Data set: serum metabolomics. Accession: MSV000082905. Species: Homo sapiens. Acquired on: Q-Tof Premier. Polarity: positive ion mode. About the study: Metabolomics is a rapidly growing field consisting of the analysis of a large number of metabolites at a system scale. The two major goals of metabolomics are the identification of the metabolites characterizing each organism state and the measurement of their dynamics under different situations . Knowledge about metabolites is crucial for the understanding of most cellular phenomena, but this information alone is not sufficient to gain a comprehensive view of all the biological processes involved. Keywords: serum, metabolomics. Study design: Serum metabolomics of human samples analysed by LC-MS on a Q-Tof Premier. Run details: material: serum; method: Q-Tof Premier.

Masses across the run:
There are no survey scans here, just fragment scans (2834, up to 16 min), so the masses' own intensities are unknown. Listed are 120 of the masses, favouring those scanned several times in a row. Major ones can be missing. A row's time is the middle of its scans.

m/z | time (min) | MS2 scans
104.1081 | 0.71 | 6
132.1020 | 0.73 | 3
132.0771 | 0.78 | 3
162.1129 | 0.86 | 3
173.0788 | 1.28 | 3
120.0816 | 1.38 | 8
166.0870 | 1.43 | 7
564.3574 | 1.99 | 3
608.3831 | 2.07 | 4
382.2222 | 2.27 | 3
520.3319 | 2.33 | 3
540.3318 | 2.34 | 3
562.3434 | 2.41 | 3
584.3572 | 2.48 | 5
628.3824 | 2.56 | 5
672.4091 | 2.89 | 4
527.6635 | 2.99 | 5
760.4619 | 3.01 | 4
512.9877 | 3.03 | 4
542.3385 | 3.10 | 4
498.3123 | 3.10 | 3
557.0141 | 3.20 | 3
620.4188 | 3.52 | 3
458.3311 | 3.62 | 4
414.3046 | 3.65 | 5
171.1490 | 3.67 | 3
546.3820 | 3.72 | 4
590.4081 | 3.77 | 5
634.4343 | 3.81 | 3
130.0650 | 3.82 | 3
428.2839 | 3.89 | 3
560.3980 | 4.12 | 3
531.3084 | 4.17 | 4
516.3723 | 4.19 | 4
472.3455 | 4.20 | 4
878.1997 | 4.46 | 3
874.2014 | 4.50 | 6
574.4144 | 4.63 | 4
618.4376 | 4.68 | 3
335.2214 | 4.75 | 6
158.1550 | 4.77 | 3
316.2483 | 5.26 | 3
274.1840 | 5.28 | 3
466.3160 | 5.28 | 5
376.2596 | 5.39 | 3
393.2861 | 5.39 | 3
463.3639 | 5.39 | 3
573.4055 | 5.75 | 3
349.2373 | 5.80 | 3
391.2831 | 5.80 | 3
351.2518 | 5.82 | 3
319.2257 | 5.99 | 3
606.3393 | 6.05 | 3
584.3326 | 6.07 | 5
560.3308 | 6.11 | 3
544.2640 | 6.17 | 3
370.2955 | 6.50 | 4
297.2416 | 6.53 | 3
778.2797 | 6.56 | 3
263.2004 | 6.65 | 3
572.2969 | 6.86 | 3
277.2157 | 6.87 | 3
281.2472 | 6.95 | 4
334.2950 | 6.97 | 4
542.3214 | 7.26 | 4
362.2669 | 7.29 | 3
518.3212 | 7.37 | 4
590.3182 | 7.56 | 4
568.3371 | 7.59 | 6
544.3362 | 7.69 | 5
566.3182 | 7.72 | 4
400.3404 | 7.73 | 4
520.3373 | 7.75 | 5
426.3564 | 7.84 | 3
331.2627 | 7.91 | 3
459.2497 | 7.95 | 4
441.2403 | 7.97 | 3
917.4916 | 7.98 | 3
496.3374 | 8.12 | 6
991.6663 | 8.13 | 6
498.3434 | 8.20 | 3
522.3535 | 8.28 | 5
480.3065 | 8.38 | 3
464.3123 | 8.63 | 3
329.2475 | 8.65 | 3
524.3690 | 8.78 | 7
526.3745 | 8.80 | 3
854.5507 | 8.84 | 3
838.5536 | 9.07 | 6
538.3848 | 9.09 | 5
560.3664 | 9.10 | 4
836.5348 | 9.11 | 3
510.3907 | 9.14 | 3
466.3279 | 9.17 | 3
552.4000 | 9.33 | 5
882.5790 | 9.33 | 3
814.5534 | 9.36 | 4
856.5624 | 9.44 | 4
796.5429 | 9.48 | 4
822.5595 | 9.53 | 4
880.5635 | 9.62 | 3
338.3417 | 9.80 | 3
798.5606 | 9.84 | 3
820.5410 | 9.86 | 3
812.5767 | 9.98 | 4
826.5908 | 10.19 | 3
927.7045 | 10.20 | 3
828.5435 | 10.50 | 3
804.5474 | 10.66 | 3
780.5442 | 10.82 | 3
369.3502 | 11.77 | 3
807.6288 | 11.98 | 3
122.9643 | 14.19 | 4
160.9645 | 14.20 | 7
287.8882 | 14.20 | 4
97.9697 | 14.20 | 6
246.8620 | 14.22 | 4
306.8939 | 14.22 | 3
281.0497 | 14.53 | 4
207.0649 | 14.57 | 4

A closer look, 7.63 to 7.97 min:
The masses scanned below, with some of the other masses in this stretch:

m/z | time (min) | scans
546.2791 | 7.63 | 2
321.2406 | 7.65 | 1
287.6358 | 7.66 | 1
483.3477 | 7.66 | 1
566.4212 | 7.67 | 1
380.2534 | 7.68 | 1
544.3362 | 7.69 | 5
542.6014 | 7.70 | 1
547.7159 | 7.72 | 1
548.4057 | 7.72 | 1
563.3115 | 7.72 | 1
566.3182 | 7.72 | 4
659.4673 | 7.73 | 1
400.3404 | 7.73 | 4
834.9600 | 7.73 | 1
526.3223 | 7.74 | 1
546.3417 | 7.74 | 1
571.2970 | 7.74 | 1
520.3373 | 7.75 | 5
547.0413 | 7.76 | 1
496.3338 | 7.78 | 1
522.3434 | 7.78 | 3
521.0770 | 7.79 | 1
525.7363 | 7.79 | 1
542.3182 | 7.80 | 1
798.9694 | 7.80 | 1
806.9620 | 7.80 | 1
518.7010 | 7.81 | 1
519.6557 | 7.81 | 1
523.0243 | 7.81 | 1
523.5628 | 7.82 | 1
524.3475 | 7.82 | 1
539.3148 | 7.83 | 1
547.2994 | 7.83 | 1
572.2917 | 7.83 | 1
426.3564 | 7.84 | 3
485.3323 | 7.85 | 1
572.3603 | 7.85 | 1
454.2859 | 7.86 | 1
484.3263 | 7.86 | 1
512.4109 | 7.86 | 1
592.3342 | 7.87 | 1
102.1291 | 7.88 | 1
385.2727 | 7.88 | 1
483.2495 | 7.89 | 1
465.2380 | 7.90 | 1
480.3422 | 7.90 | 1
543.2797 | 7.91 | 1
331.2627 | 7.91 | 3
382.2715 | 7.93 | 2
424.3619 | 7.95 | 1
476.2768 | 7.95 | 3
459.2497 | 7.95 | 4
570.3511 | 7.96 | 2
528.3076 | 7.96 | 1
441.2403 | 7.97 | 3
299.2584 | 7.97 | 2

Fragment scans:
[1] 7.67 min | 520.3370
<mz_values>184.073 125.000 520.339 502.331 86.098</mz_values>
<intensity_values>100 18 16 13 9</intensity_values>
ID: C26H50NO7P, seen as [M+H]+: LPC 18:2. The chain is known only by its carbons and double bonds. Belongs to lysophosphatidylcholine.
Peak formulas, by exact mass:
- 86.098 = C5H12N+
- 125.000 = C2H6O4P+
- 184.073 = C5H15NO4P+
- 502.331 = C26H49NO6P+ (H2O lost)
- 520.339 = C26H51NO7P+ (precursor)

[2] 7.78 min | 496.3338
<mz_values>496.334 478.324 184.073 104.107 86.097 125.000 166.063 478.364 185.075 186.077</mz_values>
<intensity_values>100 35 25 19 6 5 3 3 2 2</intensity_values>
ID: By mass alone: 104.107 C5H14NO+, 86.097 C5H12N+. Commonly read as 104.107 (choline), though other structures fit.

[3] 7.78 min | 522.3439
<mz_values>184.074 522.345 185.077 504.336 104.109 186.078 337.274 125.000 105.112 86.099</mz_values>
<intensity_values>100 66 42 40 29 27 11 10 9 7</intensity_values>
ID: Probably LPC 18:2, C26H50NO7P, as [M+H]+. What was isolated is the M+2 isotope of that ion.

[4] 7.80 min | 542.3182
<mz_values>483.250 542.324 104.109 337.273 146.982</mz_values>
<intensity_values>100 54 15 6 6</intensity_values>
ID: Comes out with scan 1, and the two masses fit one molecule, C26H50NO7P, as [M+H]+ there and [M+Na]+ here. The ion is then C26H50NNaO7P+.
Peak formulas, by exact mass:
- 104.109 = C5H14NO+
- 146.982 = C2H5NaO4P+
- 483.250 = C23H41NaO7P+ (C3H9N lost)
- 542.324 = C26H50NNaO7P+ (precursor)

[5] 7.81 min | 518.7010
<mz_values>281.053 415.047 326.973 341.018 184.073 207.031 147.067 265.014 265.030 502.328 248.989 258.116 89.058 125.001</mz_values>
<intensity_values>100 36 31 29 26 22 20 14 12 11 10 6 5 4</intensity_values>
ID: Reads as siloxane background ion.

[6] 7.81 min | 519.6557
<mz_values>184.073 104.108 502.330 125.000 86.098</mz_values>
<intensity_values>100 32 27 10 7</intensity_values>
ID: By mass alone: 104.108 C5H14NO+, 86.098 C5H12N+. Commonly read as 104.108 (choline), though other structures fit.

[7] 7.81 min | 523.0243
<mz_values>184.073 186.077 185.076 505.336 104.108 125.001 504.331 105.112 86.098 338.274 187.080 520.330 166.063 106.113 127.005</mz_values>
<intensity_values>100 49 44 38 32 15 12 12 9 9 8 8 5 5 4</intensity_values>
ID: By mass alone: 104.108 C5H14NO+, 86.098 C5H12N+. Commonly read as 104.108 (choline), though other structures fit.

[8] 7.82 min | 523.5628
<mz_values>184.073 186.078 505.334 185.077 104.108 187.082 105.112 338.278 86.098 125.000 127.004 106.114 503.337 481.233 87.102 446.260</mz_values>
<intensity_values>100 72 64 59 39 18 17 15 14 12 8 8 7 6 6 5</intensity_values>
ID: By mass alone: 127.004 C5H3O4+, 104.108 C5H14NO+, 86.098 C5H12N+. Commonly read as 104.108 (choline), though other structures fit.

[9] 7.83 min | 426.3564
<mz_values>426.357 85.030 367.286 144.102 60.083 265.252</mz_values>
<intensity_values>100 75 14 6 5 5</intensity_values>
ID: The ion is C25H48NO4+. Class: Fatty Acyls.
Peak formulas, by exact mass:
- 85.030 = C4H5O2+
- 144.102 = C7H14NO2+
- 265.252 = C18H33O+
- 367.286 = C22H39O4+ (C3H9N lost)
- 426.357 = C25H48NO4+ (precursor)

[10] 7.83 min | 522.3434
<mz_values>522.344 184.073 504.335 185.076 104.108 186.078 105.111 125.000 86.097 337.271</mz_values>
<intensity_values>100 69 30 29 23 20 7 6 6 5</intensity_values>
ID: Tentatively the lipid LPC 18:2 (C26H50NO7P, [M+H]+). What was isolated is the M+2 isotope of that ion.

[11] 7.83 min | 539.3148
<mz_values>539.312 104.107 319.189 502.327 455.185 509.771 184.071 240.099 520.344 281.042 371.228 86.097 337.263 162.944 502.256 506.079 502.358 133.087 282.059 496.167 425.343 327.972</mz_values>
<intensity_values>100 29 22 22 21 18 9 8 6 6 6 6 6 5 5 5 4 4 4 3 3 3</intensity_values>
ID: By mass alone: 104.107 C5H14NO+, 86.097 C5H12N+. Commonly read as 104.107 (choline), though other structures fit.

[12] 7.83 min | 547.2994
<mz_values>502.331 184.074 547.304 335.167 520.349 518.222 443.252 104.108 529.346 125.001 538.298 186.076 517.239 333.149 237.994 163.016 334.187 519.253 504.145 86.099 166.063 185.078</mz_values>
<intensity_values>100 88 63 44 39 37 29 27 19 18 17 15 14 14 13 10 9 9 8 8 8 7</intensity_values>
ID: By mass alone: 104.108 C5H14NO+. Commonly read as 104.108 (choline), though other structures fit.

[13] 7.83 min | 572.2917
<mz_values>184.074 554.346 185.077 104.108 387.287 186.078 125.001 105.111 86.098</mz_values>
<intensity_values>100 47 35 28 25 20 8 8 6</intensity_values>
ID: Ion C28H47NO9P+, likely [M+H]+ of C28H46NO9P; structure open.
Peak formulas, by exact mass:
- 86.098 = C5H12N+
- 104.108 = C5H14NO+
- 125.001 = C2H6O4P+
- 184.074 = C5H15NO4P+

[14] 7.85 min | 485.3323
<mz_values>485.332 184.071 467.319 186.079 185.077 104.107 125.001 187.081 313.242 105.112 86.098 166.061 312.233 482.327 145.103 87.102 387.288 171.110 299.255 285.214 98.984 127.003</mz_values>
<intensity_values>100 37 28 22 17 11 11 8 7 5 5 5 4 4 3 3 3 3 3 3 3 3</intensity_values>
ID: By mass alone: 145.103 C11H13+, 127.003 C5H3O4+, 104.107 C5H14NO+. Commonly read as 104.107 (choline), though other structures fit.

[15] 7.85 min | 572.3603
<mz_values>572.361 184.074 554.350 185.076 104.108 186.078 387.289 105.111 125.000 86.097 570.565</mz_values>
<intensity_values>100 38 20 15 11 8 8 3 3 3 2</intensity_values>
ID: Probably LPC 22:5, C30H52NO7P, as [M+H]+. What was isolated is the M+2 isotope of that ion.

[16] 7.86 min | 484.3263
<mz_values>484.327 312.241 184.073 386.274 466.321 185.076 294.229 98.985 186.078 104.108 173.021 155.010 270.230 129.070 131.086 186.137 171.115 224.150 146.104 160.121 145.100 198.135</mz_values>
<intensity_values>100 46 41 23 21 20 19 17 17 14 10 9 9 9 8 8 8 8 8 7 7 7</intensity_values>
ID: Neutral losses: H2O to 466.321. By mass alone: 131.086 C10H11+, 104.108 C5H14NO+. Commonly read as 104.108 (choline), though other structures fit.

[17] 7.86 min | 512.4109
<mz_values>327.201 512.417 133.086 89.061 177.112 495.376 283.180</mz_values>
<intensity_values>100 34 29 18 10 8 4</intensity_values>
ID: Ion C26H58NO8+, likely [M+NH4]+ of C26H54O8; structure open. Class: Organooxygen compounds.
Peak formulas, by exact mass:
- 89.061 = C4H9O2+
- 133.086 = C6H13O3+
- 177.112 = C8H17O4+
- 327.201 = C14H31O8+
- 512.417 = C26H58NO8+ (precursor)
Structure candidates for C26H54O8 [M+NH4]+, most likely first:
- Dodecylheptaglycol, CCCCCCCCCCCCOCCOCCOCCOCCOCCOCCOCCO, p=18%
- CCCCCCCCCCC(C)OCCOCCOCCOCCOCCOCCOCCO (in silico), p=7%
- CCCCCCCC(CCCC)OCCOCCOCCOCCOCCOCCOCCO, p=6%
- none of these, p=69%

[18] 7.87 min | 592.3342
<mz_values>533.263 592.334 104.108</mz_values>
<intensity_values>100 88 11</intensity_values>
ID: Neutral losses: C3H9N to 533.263. By mass alone: 104.108 C5H14NO+. Ranked ion formulas (unconfirmed): C28H50NO12+, score 0.09.

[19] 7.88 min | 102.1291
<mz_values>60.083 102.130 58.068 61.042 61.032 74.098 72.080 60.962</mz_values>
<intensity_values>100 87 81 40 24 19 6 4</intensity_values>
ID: Neutral losses: C2H4 to 74.098, C3H6 to 60.083. By mass alone: 74.098 C4H12N+, 72.080 C4H10N+.

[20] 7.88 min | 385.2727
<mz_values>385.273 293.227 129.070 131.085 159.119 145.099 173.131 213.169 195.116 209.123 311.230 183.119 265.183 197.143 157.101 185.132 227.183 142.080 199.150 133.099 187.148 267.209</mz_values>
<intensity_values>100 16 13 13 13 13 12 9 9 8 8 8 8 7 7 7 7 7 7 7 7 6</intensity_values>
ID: The ion is C25H37O3+.
Peak formulas, by exact mass:
- 129.070 = C10H9+
- 131.085 = C10H11+
- 157.101 = C12H13+
- 159.119 = C12H15+
- 183.119 = C14H15+
- 185.132 = C14H17+
- 187.148 = C14H19+
- 199.150 = C15H19+
- 265.183 = C16H25O3+
- 293.227 = C22H29+ (C3H8O3 lost)
- 385.273 = C25H37O3+ (precursor)

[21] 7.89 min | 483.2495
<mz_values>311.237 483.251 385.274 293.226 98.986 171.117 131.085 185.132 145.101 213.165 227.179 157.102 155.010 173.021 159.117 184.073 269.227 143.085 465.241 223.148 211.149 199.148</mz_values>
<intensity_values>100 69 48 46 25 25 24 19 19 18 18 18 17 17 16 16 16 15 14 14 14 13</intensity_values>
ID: Tentative composition C25H40O7P+. This scan alone may not settle the call.
Peak formulas, by exact mass:
- 98.986 = H4O4P+
- 131.085 = C10H11+
- 143.085 = C11H11+
- 145.101 = C11H13+
- 155.010 = C3H8O5P+
- 157.102 = C12H13+
- 159.117 = C12H15+
- 171.117 = C13H15+
- 173.021 = C3H10O6P+
- 185.132 = C14H17+
- 199.148 = C15H19+
- 213.165 = C16H21+
- 227.179 = C17H23+
- 269.227 = C20H29+
- 385.274 = C25H37O3+ (H3PO4 lost)
- 465.241 = C25H38O6P+ (H2O lost)
- 483.251 = C25H40O7P+ (precursor)

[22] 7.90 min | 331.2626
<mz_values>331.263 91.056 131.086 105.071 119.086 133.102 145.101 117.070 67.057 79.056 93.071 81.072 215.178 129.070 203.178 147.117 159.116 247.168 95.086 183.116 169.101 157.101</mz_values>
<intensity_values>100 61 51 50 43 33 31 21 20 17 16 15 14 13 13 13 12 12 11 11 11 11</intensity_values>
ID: Ion C22H35O2+, likely [M+H]+ of C22H34O2; structure open. Class: Fatty Acyls.
Peak formulas, by exact mass:
- 91.056 = C7H7+
- 93.071 = C7H9+
- 95.086 = C7H11+
- 105.071 = C8H9+
- 117.070 = C9H9+
- 119.086 = C9H11+
- 129.070 = C10H9+
- 131.086 = C10H11+
- 133.102 = C10H13+
- 145.101 = C11H13+
- 147.117 = C11H15+
- 157.101 = C12H13+
- 169.101 = C13H13+
- 331.263 = C22H35O2+ (precursor)

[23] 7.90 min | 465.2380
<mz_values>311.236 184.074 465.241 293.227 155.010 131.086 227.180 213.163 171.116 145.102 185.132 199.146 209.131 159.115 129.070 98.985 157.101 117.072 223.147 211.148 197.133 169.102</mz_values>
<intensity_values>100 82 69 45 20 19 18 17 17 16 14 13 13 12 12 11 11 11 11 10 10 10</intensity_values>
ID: By mass alone: 169.102 C13H13+, 145.102 C11H13+, 131.086 C10H11+, 129.070 C10H9+.

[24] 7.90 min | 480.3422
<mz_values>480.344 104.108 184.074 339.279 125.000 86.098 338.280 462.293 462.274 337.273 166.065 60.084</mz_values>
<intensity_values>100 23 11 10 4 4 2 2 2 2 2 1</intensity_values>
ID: Ion C24H51NO6P+, likely [M+H]+ of C24H50NO6P; structure open. Class: Glycerophospholipids.
Peak formulas, by exact mass:
- 104.108 = C5H14NO+
- 125.000 = C2H6O4P+
- 184.074 = C5H15NO4P+
- 337.273 = C21H37O3+
- 480.344 = C24H51NO6P+ (precursor)

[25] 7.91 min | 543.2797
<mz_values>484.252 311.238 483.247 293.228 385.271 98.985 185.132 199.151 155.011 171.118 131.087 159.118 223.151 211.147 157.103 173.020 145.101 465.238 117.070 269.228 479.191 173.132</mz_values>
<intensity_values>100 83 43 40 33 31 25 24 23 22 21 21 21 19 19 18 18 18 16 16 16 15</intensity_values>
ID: Neutral losses: C6H6 to 465.238. By mass alone: 171.118 C13H15+, 159.118 C12H15+, 157.103 C12H13+, 131.087 C10H11+, 117.070 C9H9+.

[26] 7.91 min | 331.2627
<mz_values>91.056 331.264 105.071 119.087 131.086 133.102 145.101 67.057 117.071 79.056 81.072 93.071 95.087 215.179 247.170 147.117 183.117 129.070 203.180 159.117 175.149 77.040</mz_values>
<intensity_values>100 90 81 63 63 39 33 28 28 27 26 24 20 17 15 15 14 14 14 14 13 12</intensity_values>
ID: Ion C22H35O2+, likely [M+H]+ of C22H34O2; structure open. Class: Fatty Acyls.
Peak formulas, by exact mass:
- 91.056 = C7H7+
- 93.071 = C7H9+
- 95.087 = C7H11+
- 105.071 = C8H9+
- 117.071 = C9H9+
- 119.087 = C9H11+
- 129.070 = C10H9+
- 131.086 = C10H11+
- 133.102 = C10H13+
- 145.101 = C11H13+
- 147.117 = C11H15+
- 159.117 = C12H15+
- 175.149 = C13H19+
- 203.180 = C15H23+
- 215.179 = C16H23+
- 247.170 = C16H23O2+ (C6H12 lost)
- 331.264 = C22H35O2+ (precursor)

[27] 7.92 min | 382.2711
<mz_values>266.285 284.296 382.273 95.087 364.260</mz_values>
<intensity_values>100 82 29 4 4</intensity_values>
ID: Lipid SPBP 18:0;O2 (C18H40NO5P, [M+H]+), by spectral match. Class: sphingoid base phosphate.
Peak formulas, by exact mass:
- 95.087 = C7H11+
- 284.296 = C18H38NO+ (H3PO4 lost)
- 364.260 = C18H39NO4P+ (H2O lost)
- 382.273 = C18H41NO5P+ (precursor)

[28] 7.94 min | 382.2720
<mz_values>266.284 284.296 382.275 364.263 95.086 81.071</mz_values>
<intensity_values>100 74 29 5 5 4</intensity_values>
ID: The ion is C18H41NO5P+. This scan alone may not settle the call.

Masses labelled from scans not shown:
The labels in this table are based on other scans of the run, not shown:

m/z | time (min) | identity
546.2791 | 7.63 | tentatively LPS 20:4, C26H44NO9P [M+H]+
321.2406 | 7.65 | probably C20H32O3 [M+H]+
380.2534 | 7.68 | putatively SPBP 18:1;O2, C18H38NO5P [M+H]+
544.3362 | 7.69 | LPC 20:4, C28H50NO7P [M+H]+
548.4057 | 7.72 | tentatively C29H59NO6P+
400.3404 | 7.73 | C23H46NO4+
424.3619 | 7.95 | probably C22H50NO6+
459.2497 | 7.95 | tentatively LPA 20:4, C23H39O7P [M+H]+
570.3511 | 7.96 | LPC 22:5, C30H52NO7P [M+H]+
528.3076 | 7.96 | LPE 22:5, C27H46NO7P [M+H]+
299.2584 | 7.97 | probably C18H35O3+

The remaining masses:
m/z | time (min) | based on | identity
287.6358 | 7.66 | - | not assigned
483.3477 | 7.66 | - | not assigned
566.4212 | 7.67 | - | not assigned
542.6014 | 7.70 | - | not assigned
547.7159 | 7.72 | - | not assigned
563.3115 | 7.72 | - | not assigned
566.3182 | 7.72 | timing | probably [M+Na]+ of the molecule that gives 544.3362 (LPC 20:4)
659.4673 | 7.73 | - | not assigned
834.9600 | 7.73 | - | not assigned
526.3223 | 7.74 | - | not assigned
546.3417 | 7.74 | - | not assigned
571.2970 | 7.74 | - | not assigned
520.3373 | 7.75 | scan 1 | putatively LPC 18:2, C26H50NO7P [M+H]+
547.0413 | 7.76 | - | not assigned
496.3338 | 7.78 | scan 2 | not assigned
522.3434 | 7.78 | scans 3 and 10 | perhaps an isotope peak of C26H51NO7P+
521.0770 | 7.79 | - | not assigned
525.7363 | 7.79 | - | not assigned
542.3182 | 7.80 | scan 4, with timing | probably [M+Na]+ of the molecule that gives 520.3373 (putatively LPC 18:2)
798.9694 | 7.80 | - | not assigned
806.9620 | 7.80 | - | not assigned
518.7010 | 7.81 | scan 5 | probably a siloxane background ion
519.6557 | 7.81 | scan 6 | not assigned
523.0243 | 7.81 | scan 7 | not assigned
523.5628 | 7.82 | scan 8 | not assigned
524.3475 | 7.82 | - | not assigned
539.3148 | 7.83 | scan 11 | not assigned
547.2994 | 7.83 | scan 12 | not assigned
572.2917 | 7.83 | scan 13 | probably C28H46NO9P [M+H]+
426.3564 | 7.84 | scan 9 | C25H48NO4+
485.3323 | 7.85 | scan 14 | not assigned
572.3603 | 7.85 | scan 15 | perhaps an isotope peak of C30H53NO7P+
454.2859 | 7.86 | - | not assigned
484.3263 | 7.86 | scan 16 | not assigned
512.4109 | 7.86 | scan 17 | probably C26H54O8 [M+NH4]+
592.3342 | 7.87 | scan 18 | not assigned
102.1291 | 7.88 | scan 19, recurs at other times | not assigned (perhaps background, or a peak's tail)
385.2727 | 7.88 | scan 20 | C25H37O3+
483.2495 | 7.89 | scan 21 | tentatively C25H40O7P+
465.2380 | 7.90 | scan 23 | not assigned
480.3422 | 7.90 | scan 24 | probably C24H50NO6P [M+H]+
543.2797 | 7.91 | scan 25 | not assigned
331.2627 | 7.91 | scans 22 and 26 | probably C22H34O2 [M+H]+
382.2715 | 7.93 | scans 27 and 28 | putatively SPBP 18:0;O2, C18H40NO5P [M+H]+
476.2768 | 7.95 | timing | probably [M+NH4]+ of the molecule that gives 459.2497 (tentatively LPA 20:4)
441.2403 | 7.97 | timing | probably [M+H-H2O]+ of the molecule that gives 459.2497 (tentatively LPA 20:4)

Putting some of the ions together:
- At 7.69 min, 2 masses probably come from one molecule, LPC 20:4 (C28H50NO7P): 544.3362 [M+H]+ and 566.3182 [M+Na]+.
- At 7.75 min, 2 masses probably come from one molecule, putatively LPC 18:2 (C26H50NO7P): 520.3373 [M+H]+ and 542.3182 [M+Na]+.
- At 7.95 min, 3 masses probably come from one molecule, tentatively LPA 20:4 (C23H39O7P): 459.2497 [M+H]+, 476.2768 [M+NH4]+ and 441.2403 [M+H-H2O]+.